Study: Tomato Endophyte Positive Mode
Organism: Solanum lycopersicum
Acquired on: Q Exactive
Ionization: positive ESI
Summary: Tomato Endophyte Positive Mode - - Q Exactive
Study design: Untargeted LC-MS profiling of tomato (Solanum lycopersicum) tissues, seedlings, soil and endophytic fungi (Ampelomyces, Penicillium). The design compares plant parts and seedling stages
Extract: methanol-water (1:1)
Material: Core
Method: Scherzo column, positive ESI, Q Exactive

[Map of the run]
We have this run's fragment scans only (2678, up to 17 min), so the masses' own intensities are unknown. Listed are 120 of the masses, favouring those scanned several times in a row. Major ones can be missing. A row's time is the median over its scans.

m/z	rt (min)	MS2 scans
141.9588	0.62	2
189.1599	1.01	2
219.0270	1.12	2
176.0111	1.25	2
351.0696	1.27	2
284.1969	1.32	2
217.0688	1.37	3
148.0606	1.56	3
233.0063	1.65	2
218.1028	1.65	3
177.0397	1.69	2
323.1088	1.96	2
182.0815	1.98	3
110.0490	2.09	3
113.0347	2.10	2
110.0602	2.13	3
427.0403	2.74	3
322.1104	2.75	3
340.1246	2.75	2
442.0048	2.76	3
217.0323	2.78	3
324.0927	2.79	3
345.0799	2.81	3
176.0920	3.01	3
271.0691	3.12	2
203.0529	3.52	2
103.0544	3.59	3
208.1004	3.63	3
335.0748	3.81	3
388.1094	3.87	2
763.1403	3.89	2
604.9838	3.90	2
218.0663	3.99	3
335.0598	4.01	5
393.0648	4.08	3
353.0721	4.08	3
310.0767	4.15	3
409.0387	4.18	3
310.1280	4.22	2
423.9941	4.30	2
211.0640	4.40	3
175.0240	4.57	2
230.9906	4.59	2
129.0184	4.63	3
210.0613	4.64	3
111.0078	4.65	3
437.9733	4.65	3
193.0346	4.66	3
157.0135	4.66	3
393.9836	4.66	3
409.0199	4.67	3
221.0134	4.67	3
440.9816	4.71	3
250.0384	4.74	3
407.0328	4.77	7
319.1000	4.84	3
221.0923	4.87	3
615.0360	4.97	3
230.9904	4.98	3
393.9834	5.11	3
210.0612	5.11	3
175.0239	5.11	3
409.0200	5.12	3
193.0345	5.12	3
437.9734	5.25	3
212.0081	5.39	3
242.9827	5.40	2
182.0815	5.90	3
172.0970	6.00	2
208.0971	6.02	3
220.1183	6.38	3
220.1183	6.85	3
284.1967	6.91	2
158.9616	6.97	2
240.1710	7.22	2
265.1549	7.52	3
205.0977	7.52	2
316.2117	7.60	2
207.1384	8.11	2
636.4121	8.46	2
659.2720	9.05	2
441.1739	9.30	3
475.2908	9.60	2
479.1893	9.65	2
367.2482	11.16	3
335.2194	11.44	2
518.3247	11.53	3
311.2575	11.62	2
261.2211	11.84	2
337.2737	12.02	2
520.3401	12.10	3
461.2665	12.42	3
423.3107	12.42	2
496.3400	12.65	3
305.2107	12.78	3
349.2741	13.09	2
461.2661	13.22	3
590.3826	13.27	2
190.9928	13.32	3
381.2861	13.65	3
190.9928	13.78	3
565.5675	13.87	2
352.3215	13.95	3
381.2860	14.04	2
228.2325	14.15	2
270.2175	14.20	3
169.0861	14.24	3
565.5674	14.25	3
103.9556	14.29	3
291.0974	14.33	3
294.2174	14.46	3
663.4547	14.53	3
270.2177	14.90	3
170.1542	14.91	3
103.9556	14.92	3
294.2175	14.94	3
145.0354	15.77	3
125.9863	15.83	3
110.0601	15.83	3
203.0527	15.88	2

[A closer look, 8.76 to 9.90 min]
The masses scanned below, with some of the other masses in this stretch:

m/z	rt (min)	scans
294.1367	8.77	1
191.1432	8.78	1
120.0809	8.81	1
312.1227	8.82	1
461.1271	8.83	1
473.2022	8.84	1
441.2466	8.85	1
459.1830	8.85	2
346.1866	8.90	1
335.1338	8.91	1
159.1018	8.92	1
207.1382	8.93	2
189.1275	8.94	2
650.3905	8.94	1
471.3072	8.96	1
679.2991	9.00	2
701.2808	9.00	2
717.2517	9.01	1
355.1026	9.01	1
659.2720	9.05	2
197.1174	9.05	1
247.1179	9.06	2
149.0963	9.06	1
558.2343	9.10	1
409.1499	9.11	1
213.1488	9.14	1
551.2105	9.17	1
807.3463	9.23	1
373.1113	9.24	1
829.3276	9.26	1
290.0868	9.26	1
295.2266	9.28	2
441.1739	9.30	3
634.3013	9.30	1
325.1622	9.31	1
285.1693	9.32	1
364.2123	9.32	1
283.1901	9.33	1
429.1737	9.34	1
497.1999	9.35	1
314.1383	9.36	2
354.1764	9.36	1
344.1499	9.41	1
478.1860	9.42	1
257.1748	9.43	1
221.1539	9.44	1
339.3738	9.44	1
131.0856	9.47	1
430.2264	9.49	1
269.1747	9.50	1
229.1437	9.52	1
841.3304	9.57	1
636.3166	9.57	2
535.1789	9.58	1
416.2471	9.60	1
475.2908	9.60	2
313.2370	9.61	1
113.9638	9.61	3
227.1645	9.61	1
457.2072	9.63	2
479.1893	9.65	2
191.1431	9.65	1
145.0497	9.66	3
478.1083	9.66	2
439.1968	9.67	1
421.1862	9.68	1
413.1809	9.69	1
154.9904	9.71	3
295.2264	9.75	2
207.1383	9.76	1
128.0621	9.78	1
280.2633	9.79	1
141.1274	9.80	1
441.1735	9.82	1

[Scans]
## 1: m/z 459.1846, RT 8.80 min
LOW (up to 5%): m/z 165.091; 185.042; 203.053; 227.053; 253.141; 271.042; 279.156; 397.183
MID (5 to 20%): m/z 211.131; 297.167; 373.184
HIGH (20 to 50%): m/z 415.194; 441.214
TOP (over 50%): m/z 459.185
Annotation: C19H32NaO11+; most likely C19H32O11 as [M+Na]+. No structure assigned. Estimated probability 0.82.
Fragment ions:
m/z 459.185 C19H32NaO11+ precursor
m/z 415.194 C18H32NaO9+ (loss of CO2)
m/z 397.183 C18H30NaO8+ (loss of CH2O3)
m/z 373.184 C16H30NaO8+ (loss of C3H2O3)
m/z 297.167 C14H26NaO5+
m/z 279.156 C14H24NaO4+
m/z 253.141 C12H22NaO4+
m/z 227.053 C8H12NaO6+
m/z 211.131 C10H20NaO3+
m/z 165.091 C10H13O2+

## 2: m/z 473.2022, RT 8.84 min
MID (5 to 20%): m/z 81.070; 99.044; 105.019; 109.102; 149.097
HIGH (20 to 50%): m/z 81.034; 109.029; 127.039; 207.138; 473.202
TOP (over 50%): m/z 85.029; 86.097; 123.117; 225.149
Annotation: Losses from the precursor: C12H20O10 to 149.097. Low-mass fragments fit 149.097 C10H13O+, 127.039 C6H7O3+, 123.117 C9H15+, 109.102 C8H13+, 109.029 C6H5O2+, 105.019 C3H5O4+, 99.044 C5H7O2+, 86.097 C5H12N+, 85.029 C4H5O2+, 81.070 C6H9+, 81.034 C5H5O+. Often a marker: 86.097 (leucine or isoleucine immonium); isomers are possible. Formula: undetermined. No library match.

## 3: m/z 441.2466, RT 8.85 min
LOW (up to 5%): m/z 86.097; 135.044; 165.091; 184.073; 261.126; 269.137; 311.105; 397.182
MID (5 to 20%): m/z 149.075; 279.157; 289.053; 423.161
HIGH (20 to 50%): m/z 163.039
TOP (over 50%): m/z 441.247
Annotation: Low-mass fragments fit 86.097 C5H12N+. Formula: undetermined. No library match.

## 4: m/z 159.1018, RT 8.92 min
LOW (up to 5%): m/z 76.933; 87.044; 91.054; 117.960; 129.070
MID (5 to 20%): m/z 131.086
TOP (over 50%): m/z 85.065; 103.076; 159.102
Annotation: C8H15O3+; most likely C8H14O3 as [M+H]+. No structure assigned. Estimated probability 0.80.
Candidates for C8H14O3 [M+H]+, with the chance of each:
oxolan-2-ylmethyl propanoate, CCC(=O)OCC1CCCO1, p=0.41
3-oxopropyl 3-methylbutanoate, CC(C)CC(=O)OCCC=O, p=0.04
none of these, p=0.55
Fragment ions:
m/z 159.102 C8H15O3+ precursor
m/z 103.076 C5H11O2+ (loss of C3H4O)
m/z 91.054 C7H7+
m/z 87.044 C4H7O2+ (loss of C4H8O)
m/z 85.065 C5H9O+ (loss of C3H6O2)

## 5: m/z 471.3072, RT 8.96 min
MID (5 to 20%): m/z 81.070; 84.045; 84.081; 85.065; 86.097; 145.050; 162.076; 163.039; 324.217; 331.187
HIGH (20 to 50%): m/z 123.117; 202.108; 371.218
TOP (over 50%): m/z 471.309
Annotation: Ion formula probably C24H43N2O7+. Estimated probability 0.78.
Fragment ions:
m/z 471.309 C24H43N2O7+ precursor
m/z 371.218 C18H31N2O6+
m/z 331.187 C15H27N2O6+
m/z 324.217 C18H30NO4+
m/z 202.108 C9H16NO4+
m/z 163.039 C9H7O3+
m/z 162.076 C6H12NO4+
m/z 145.050 C6H9O4+
m/z 123.117 C9H15+
m/z 86.097 C5H12N+
m/z 85.065 C5H9O+
m/z 84.081 C5H10N+
m/z 84.045 C4H6NO+
m/z 81.070 C6H9+

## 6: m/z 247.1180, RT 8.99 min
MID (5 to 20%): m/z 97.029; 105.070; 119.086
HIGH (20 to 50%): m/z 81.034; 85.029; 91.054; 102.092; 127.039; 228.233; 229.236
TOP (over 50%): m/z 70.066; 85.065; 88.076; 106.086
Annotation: Losses from the precursor: C6H10O5 to 85.065. Low-mass fragments fit 127.039 C6H7O3+, 106.086 C4H12NO2+, 102.092 C5H12NO+, 97.029 C5H5O2+, 88.076 C4H10NO+, 85.065 C5H9O+, 85.029 C4H5O2+, 81.034 C5H5O+, 70.066 C4H8N+. Often a marker: 70.066 (proline immonium); isomers are possible. Formula: undetermined. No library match.

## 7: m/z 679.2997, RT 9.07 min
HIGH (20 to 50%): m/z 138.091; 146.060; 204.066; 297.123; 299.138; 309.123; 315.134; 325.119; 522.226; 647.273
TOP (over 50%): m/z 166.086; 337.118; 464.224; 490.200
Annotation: Tentatively Hv-NCC-1, COC(=O)C1C(=O)c2c([nH]c(Cc3[nH]c(C=O)c(C)c3CCO)c2C)C1c1[nH]c(CC2NC(=O)C(C(O)CO)=C2C)c(C)c1CCC(=O)O (C35H42N4O10, [M+H]+). Estimated probability 0.58. Likely class: Tetrapyrroles and derivatives.
Candidates for C35H42N4O10 [M+H]+, with the chance of each:
Hv-NCC-1, COC(=O)C1C(=O)c2c([nH]c(Cc3[nH]c(C=O)c(C)c3CCO)c2C)C1c1[nH]c(CC2NC(=O)C(C(O)CO)=C2C)c(C)c1CCC(=O)O, p=0.58
none of these, p=0.42
Fragment ions:
m/z 647.273 C34H39N4O9+ (loss of CH4O)
m/z 337.118 C19H17N2O4+
m/z 325.119 C18H17N2O4+
m/z 315.134 C17H19N2O4+
m/z 309.123 C18H17N2O3+
m/z 299.138 C17H19N2O3+
m/z 297.123 C17H17N2O3+
m/z 204.066 C11H10NO3+
m/z 166.086 C9H12NO2+
m/z 146.060 C9H8NO+
m/z 138.091 C8H12NO+

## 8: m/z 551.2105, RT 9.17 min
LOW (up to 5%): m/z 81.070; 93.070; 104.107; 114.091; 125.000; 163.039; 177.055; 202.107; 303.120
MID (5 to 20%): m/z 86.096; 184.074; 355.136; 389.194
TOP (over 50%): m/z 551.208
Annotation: Low-mass fragments fit 104.107 C5H14NO+, 93.070 C7H9+, 86.096 C5H12N+, 81.070 C6H9+. Formula: undetermined. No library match.

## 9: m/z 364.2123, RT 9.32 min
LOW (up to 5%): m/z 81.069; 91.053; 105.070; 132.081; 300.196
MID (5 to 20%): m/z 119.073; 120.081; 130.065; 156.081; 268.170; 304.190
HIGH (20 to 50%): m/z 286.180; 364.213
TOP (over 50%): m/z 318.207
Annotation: C20H30NO5+; most likely C20H29NO5 as [M+H]+. No structure assigned. Estimated probability 0.98. Likely class: Carboxylic acids and derivatives.
Fragment ions:
m/z 364.213 C20H30NO5+ precursor
m/z 318.207 C19H28NO3+ (loss of CH2O2)
m/z 304.190 C18H26NO3+ (loss of C2H4O2)
m/z 286.180 C18H24NO2+ (loss of C2H6O3)
m/z 268.170 C18H22NO+
m/z 156.081 C11H10N+
m/z 130.065 C9H8N+
m/z 120.081 C8H10N+
m/z 105.070 C8H9+

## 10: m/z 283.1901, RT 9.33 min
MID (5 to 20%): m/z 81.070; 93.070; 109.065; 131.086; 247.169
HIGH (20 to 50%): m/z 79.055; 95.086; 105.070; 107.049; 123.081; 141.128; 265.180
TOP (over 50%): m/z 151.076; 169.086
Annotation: C16H27O4+; most likely C16H26O4 as [M+H]+. No structure assigned. Estimated probability 0.78.
Fragment ions:
m/z 265.180 C16H25O3+ (loss of H2O)
m/z 247.169 C16H23O2+ (loss of 2 H2O)
m/z 169.086 C9H13O3+
m/z 151.076 C9H11O2+
m/z 141.128 C9H17O+
m/z 131.086 C10H11+
m/z 123.081 C8H11O+
m/z 109.065 C7H9O+
m/z 107.049 C7H7O+
m/z 105.070 C8H9+
m/z 95.086 C7H11+
m/z 93.070 C7H9+
m/z 81.070 C6H9+
m/z 79.055 C6H7+

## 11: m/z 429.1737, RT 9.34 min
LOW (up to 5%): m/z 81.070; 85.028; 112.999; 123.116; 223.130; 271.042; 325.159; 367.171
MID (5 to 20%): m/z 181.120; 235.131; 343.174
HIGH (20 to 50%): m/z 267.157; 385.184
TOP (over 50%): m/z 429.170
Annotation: Losses from the precursor: CO2 to 385.184, C3H2O3 to 343.174. Candidate ion formulas, none certain: C18H30NaO10+ 0.36. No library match.

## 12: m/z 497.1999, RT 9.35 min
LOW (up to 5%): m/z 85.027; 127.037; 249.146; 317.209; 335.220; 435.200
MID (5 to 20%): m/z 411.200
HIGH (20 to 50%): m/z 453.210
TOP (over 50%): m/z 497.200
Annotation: C22H34NaO11+; most likely C22H34O11 as [M+Na]+. No structure assigned. Estimated probability 0.90.
Fragment ions:
m/z 497.200 C22H34NaO11+ precursor
m/z 453.210 C21H34NaO9+ (loss of CO2)
m/z 411.200 C19H32NaO8+ (loss of C3H2O3)
m/z 249.146 C13H22NaO3+
m/z 127.037 C4H8NaO3+

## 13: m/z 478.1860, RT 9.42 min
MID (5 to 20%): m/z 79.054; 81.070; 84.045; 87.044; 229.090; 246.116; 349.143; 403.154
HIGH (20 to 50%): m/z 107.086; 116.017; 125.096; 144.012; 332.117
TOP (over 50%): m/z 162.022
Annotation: C19H32N3O9S+; most likely C19H31N3O9S as [M+H]+. No structure assigned. Estimated probability 0.97. Likely class: Carboxylic acids and derivatives.
Candidates for C19H31N3O9S [M+H]+, with the chance of each:
NC(CCC(=O)NC(CSC1CC(=O)OC1CCCCCO)C(=O)NCC(=O)O)C(=O)O (in silico), p=0.12
none of these, p=0.88
Fragment ions:
m/z 403.154 C17H27N2O7S+ (loss of C2H5NO2)
m/z 349.143 C14H25N2O6S+
m/z 332.117 C14H22NO6S+
m/z 246.116 C11H20NO3S+
m/z 229.090 C11H17O3S+
m/z 162.022 C5H8NO3S+
m/z 144.012 C5H6NO2S+
m/z 125.096 C8H13O+
m/z 116.017 C4H6NOS+
m/z 107.086 C8H11+
m/z 87.044 C4H7O2+
m/z 84.045 C4H6NO+
m/z 81.070 C6H9+
m/z 79.054 C6H7+

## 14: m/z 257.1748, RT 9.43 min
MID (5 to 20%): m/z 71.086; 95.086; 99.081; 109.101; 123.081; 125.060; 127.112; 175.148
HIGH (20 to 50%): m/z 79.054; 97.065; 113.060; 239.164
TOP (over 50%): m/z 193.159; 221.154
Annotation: C14H25O4+; most likely C14H24O4 as [M+H]+. No structure assigned. Estimated probability 0.93.
Fragment ions:
m/z 239.164 C14H23O3+ (loss of H2O)
m/z 221.154 C14H21O2+ (loss of 2 H2O)
m/z 193.159 C13H21O+ (loss of CH2O2 + H2O)
m/z 175.148 C13H19+
m/z 127.112 C8H15O+
m/z 125.060 C7H9O2+
m/z 123.081 C8H11O+
m/z 113.060 C6H9O2+
m/z 109.101 C8H13+
m/z 99.081 C6H11O+
m/z 97.065 C6H9O+
m/z 95.086 C7H11+
m/z 79.054 C6H7+
m/z 71.086 C5H11+

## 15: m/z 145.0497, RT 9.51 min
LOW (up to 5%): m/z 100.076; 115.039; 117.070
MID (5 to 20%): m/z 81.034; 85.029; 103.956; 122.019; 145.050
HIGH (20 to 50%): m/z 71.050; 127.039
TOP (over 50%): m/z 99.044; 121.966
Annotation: Ion formula C6H9O4+; adduct and structure open. Estimated probability 1.00.
Fragment ions:
m/z 145.050 C6H9O4+ precursor
m/z 127.039 C6H7O3+ (loss of H2O)
m/z 99.044 C5H7O2+ (loss of CH2O2)
m/z 85.029 C4H5O2+ (loss of C2H4O2)
m/z 81.034 C5H5O+ (loss of CH2O2 + H2O)
m/z 71.050 C4H7O+ (loss of C2H2O3)

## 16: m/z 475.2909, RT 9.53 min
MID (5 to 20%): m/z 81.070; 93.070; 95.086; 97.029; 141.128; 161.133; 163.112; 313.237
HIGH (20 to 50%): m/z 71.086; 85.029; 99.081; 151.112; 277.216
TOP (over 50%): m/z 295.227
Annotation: Ion formula probably C24H43O9+. Estimated probability 0.76.
Fragment ions:
m/z 313.237 C18H33O4+
m/z 295.227 C18H31O3+
m/z 277.216 C18H29O2+
m/z 163.112 C11H15O+
m/z 161.133 C12H17+
m/z 151.112 C10H15O+
m/z 141.128 C9H17O+
m/z 99.081 C6H11O+
m/z 97.029 C5H5O2+
m/z 95.086 C7H11+
m/z 93.070 C7H9+
m/z 85.029 C4H5O2+
m/z 81.070 C6H9+
m/z 71.086 C5H11+

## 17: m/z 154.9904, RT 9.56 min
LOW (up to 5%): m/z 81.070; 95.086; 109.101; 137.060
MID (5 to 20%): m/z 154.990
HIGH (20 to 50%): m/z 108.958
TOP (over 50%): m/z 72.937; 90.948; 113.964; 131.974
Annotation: Reads as inorganic or metal-containing ion. Estimated probability 0.80.

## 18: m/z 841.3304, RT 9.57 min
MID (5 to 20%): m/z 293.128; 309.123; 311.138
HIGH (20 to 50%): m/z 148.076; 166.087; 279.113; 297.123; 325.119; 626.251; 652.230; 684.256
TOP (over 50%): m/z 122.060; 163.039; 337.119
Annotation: Ion formula probably C44H49N4O13+. Estimated probability 0.74.
Fragment ions:
m/z 684.256 C37H38N3O10+
m/z 652.230 C36H34N3O9+
m/z 626.251 C35H36N3O8+
m/z 337.119 C19H17N2O4+
m/z 325.119 C18H17N2O4+
m/z 311.138 C18H19N2O3+
m/z 309.123 C18H17N2O3+
m/z 297.123 C17H17N2O3+
m/z 293.128 C18H17N2O2+
m/z 279.113 C17H15N2O2+
m/z 166.087 C9H12NO2+
m/z 163.039 C9H7O3+
m/z 148.076 C9H10NO+
m/z 122.060 C7H8NO+

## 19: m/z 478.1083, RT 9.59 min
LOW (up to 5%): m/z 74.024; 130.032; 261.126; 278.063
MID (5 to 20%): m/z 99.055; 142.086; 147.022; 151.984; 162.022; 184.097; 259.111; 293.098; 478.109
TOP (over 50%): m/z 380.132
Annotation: Losses from the precursor: H3PO4 to 380.132. Low-mass fragments fit 142.086 C7H12NO2+, 99.055 C4H7N2O+. Formula: undetermined. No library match.

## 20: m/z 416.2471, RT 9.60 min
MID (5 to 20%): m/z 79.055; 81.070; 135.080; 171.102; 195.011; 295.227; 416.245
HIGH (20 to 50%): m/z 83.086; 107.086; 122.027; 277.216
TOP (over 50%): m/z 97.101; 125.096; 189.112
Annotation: Ion formula probably C21H38NO5S+. Estimated probability 0.71.
Candidates for C21H37NO5S [M+H]+, with the chance of each:
CCCCCC=CC(CC(=O)CCCCCCCC(=O)O)SCC(N)C(=O)O (in silico), p=0.15
none of these, p=0.85
Fragment ions:
m/z 416.245 C21H38NO5S+ precursor
m/z 295.227 C18H31O3+
m/z 277.216 C18H29O2+
m/z 195.011 C9H7O3S+
m/z 189.112 C9H17O4+
m/z 171.102 C9H15O3+
m/z 135.080 C9H11O+
m/z 125.096 C8H13O+
m/z 122.027 C3H8NO2S+
m/z 107.086 C8H11+
m/z 97.101 C7H13+
m/z 83.086 C6H11+
m/z 81.070 C6H9+
m/z 79.055 C6H7+

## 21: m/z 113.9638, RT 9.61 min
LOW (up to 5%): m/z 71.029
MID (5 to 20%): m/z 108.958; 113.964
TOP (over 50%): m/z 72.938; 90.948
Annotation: Probably not a sample metabolite as such: iron adduct ion, FeC2H4NO+. Estimated probability 0.97.

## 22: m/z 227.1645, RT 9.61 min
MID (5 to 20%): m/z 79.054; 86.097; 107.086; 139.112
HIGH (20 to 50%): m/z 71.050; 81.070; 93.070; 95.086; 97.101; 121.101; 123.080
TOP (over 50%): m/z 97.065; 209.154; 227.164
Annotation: Losses from the precursor: H2O to 209.154. Low-mass fragments fit 139.112 C9H15O+, 121.101 C9H13+, 107.086 C8H11+, 97.101 C7H13+, 97.065 C6H9O+, 95.086 C7H11+, 93.070 C7H9+, 81.070 C6H9+, 79.054 C6H7+, 71.050 C4H7O+. Formula: undetermined. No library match.

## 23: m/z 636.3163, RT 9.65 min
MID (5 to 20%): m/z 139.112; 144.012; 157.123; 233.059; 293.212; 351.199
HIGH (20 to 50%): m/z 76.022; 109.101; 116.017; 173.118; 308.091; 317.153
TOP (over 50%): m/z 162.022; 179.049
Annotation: C28H50N3O11S+; most likely C28H49N3O11S as [M+H]+. No structure assigned. Estimated probability 0.76. Likely class: Carboxylic acids and derivatives.
Fragment ions:
m/z 351.199 C20H31O3S+
m/z 293.212 C18H29O3+
m/z 173.118 C9H17O3+
m/z 162.022 C5H8NO3S+
m/z 157.123 C9H17O2+
m/z 144.012 C5H6NO2S+
m/z 139.112 C9H15O+
m/z 116.017 C4H6NOS+
m/z 109.101 C8H13+
m/z 76.022 C2H6NS+

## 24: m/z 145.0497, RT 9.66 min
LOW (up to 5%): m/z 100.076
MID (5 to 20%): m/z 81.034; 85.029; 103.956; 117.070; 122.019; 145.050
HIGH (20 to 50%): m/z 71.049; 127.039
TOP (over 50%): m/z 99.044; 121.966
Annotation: Ion formula C6H9O4+; adduct and structure open. Estimated probability 1.00.
Fragment ions:
m/z 145.050 C6H9O4+ precursor
m/z 127.039 C6H7O3+ (loss of H2O)
m/z 99.044 C5H7O2+ (loss of CH2O2)
m/z 85.029 C4H5O2+ (loss of C2H4O2)
m/z 81.034 C5H5O+ (loss of CH2O2 + H2O)
m/z 71.049 C4H7O+ (loss of C2H2O3)

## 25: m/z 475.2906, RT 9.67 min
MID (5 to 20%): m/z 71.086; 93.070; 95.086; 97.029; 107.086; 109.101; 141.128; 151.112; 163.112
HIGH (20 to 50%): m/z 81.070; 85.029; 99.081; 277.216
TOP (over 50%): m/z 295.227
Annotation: Ion formula probably C24H43O9+. Estimated probability 0.76.
Fragment ions:
m/z 295.227 C18H31O3+
m/z 277.216 C18H29O2+
m/z 163.112 C11H15O+
m/z 151.112 C10H15O+
m/z 141.128 C9H17O+
m/z 109.101 C8H13+
m/z 107.086 C8H11+
m/z 99.081 C6H11O+
m/z 97.029 C5H5O2+
m/z 95.086 C7H11+
m/z 93.070 C7H9+
m/z 85.029 C4H5O2+
m/z 81.070 C6H9+
m/z 71.086 C5H11+

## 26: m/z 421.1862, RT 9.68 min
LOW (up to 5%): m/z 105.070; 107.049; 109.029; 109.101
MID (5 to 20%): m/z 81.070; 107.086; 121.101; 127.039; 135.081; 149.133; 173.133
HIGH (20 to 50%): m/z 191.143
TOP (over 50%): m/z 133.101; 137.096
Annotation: Ion formula C22H29O8+; adduct and structure open. Estimated probability 0.93.
Fragment ions:
m/z 191.143 C13H19O+
m/z 173.133 C13H17+
m/z 149.133 C11H17+
m/z 137.096 C9H13O+
m/z 135.081 C9H11O+
m/z 133.101 C10H13+
m/z 127.039 C6H7O3+
m/z 121.101 C9H13+
m/z 109.101 C8H13+
m/z 109.029 C6H5O2+
m/z 107.086 C8H11+
m/z 107.049 C7H7O+
m/z 105.070 C8H9+
m/z 81.070 C6H9+

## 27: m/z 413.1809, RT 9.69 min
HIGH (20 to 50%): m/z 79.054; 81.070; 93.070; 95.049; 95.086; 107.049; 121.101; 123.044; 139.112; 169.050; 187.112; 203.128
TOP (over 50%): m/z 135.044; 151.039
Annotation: C20H29O9+; most likely C20H28O9 as [M+H]+. No structure assigned. Estimated probability 0.86.
Fragment ions:
m/z 203.128 C10H19O4+
m/z 187.112 C13H15O+
m/z 169.050 C8H9O4+
m/z 151.039 C8H7O3+
m/z 139.112 C9H15O+
m/z 135.044 C8H7O2+
m/z 123.044 C7H7O2+
m/z 121.101 C9H13+
m/z 107.049 C7H7O+
m/z 95.086 C7H11+
m/z 95.049 C6H7O+
m/z 93.070 C7H9+
m/z 81.070 C6H9+
m/z 79.054 C6H7+

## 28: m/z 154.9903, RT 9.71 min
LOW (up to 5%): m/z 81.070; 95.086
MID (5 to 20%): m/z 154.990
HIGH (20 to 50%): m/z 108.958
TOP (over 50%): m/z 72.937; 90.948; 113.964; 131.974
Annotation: Reads as inorganic or metal-containing ion. Estimated probability 0.80.

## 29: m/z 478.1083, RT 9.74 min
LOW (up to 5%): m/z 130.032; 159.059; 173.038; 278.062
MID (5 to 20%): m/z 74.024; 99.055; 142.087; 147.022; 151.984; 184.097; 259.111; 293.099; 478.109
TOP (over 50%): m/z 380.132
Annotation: Losses from the precursor: H3PO4 to 380.132. Low-mass fragments fit 142.087 C7H12NO2+, 99.055 C4H7N2O+, 74.024 C2H4NO2+. Formula: undetermined. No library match.

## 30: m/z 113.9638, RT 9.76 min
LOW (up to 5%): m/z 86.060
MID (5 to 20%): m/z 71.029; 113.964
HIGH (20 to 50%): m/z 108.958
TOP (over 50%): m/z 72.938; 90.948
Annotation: Probably not a sample metabolite as such: iron adduct ion, FeC2H4NO+. Estimated probability 0.97.

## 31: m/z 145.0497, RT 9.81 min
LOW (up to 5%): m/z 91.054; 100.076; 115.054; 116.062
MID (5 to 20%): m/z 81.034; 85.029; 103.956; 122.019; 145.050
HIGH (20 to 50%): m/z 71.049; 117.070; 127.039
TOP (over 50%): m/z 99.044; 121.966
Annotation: Ion formula C6H9O4+; adduct and structure open.

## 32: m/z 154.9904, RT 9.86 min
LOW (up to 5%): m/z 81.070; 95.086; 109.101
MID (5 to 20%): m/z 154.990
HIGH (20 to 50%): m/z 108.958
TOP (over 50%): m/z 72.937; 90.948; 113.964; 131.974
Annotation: Reads as inorganic or metal-containing ion. Estimated probability 0.80.

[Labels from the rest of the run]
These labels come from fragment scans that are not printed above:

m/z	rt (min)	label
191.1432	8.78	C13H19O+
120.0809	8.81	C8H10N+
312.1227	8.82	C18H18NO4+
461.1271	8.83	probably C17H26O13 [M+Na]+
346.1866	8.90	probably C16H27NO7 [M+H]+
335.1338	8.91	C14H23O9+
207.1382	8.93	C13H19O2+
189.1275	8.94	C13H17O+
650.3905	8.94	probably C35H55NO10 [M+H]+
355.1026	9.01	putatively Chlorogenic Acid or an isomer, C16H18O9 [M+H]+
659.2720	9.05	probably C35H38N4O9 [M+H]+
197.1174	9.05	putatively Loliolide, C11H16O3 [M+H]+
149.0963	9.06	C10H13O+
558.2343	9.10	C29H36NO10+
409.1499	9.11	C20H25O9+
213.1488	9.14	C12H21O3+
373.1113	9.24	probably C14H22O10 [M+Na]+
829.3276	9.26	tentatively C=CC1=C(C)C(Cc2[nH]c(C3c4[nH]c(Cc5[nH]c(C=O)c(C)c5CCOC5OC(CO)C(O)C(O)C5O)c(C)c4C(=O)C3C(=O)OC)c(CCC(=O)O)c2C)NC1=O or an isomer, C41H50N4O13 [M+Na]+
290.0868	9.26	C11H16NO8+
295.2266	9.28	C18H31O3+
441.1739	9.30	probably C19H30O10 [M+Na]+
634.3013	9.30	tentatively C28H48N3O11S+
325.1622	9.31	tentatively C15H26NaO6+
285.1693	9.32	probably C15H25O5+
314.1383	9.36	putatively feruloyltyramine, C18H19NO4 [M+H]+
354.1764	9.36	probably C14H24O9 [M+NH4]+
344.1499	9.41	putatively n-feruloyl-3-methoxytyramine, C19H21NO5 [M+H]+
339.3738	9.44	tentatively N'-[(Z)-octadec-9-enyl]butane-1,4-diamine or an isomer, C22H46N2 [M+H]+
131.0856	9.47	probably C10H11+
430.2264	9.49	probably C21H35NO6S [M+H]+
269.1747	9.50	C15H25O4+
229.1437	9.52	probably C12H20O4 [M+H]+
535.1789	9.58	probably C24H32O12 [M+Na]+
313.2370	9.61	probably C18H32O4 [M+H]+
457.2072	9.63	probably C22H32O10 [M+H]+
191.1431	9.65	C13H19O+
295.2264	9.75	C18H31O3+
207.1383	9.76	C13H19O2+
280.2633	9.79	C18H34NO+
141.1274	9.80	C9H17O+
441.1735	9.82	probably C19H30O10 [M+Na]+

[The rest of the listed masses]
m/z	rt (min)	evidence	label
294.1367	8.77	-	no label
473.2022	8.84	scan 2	no label
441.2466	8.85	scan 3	no label
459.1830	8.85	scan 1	probably C19H32O11 [M+Na]+
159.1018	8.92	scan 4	probably C8H14O3 [M+H]+
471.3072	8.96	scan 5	tentatively C24H43N2O7+
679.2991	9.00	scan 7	tentatively Hv-NCC-1, C35H42N4O10 [M+H]+
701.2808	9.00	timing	probably [M+Na]+ of the molecule that gives 679.2991 (tentatively Hv-NCC-1)
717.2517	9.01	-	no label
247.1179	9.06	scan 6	no label
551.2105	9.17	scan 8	no label
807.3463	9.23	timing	probably [M+H]+ of the molecule that gives 829.3276 (C41H50N4O13)
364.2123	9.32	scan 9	probably C20H29NO5 [M+H]+
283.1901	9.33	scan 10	probably C16H26O4 [M+H]+
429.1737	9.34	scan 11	no label
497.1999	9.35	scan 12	probably C22H34O11 [M+Na]+
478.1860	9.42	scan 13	probably C19H31N3O9S [M+H]+
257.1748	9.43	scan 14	probably C14H24O4 [M+H]+
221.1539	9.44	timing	probably [M+H-2H2O]+ of the molecule that gives 257.1748 (C14H24O4)
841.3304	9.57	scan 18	tentatively C44H49N4O13+
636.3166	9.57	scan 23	probably C28H49N3O11S [M+H]+
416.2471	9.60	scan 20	tentatively C21H38NO5S+
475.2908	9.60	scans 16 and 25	tentatively C24H43O9+
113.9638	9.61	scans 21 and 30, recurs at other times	probably an iron adduct ion (perhaps background, or a peak's tail)
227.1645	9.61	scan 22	no label
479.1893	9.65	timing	probably [M+Na]+ of the molecule that gives 457.2072 (C22H32O10)
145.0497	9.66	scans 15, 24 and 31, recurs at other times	C6H9O4+ (perhaps background, or a peak's tail)
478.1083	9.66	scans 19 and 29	no label
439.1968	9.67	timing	probably [M+H-H2O]+ of the molecule that gives 457.2072 (C22H32O10)
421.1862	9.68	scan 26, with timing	probably [M+H-2H2O]+ of the molecule that gives 457.2072 (C22H32O10)
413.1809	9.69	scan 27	probably C20H28O9 [M+H]+
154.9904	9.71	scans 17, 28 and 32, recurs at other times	probably an inorganic or metal-containing ion (perhaps background, or a peak's tail)
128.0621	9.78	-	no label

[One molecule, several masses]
- At 9.00 min, 2 masses probably come from one molecule, tentatively Hv-NCC-1 (C35H42N4O10): 679.2991 [M+H]+ and 701.2808 [M+Na]+.
- At 9.26 min, 2 masses probably come from one molecule, tentatively C=CC1=C(C)C(Cc2[nH]c(C3c4[nH]c(Cc5[nH]c(C=O)c(C)c5CCOC5OC(CO)C(O)C(O)C5O)c(C)c4C(=O)C3C(=O)OC)c(CCC(=O)O)c2C)NC1=O or an isomer (C41H50N4O13): 829.3276 [M+Na]+ and 807.3463 [M+H]+.
- At 9.43 min, 2 masses probably come from one molecule, C14H24O4: 257.1748 [M+H]+ and 221.1539 [M+H-2H2O]+.
- At 9.63 min, 4 masses probably come from one molecule, C22H32O10: 457.2072 [M+H]+, 479.1893 [M+Na]+, 439.1968 [M+H-H2O]+ and 421.1862 [M+H-2H2O]+.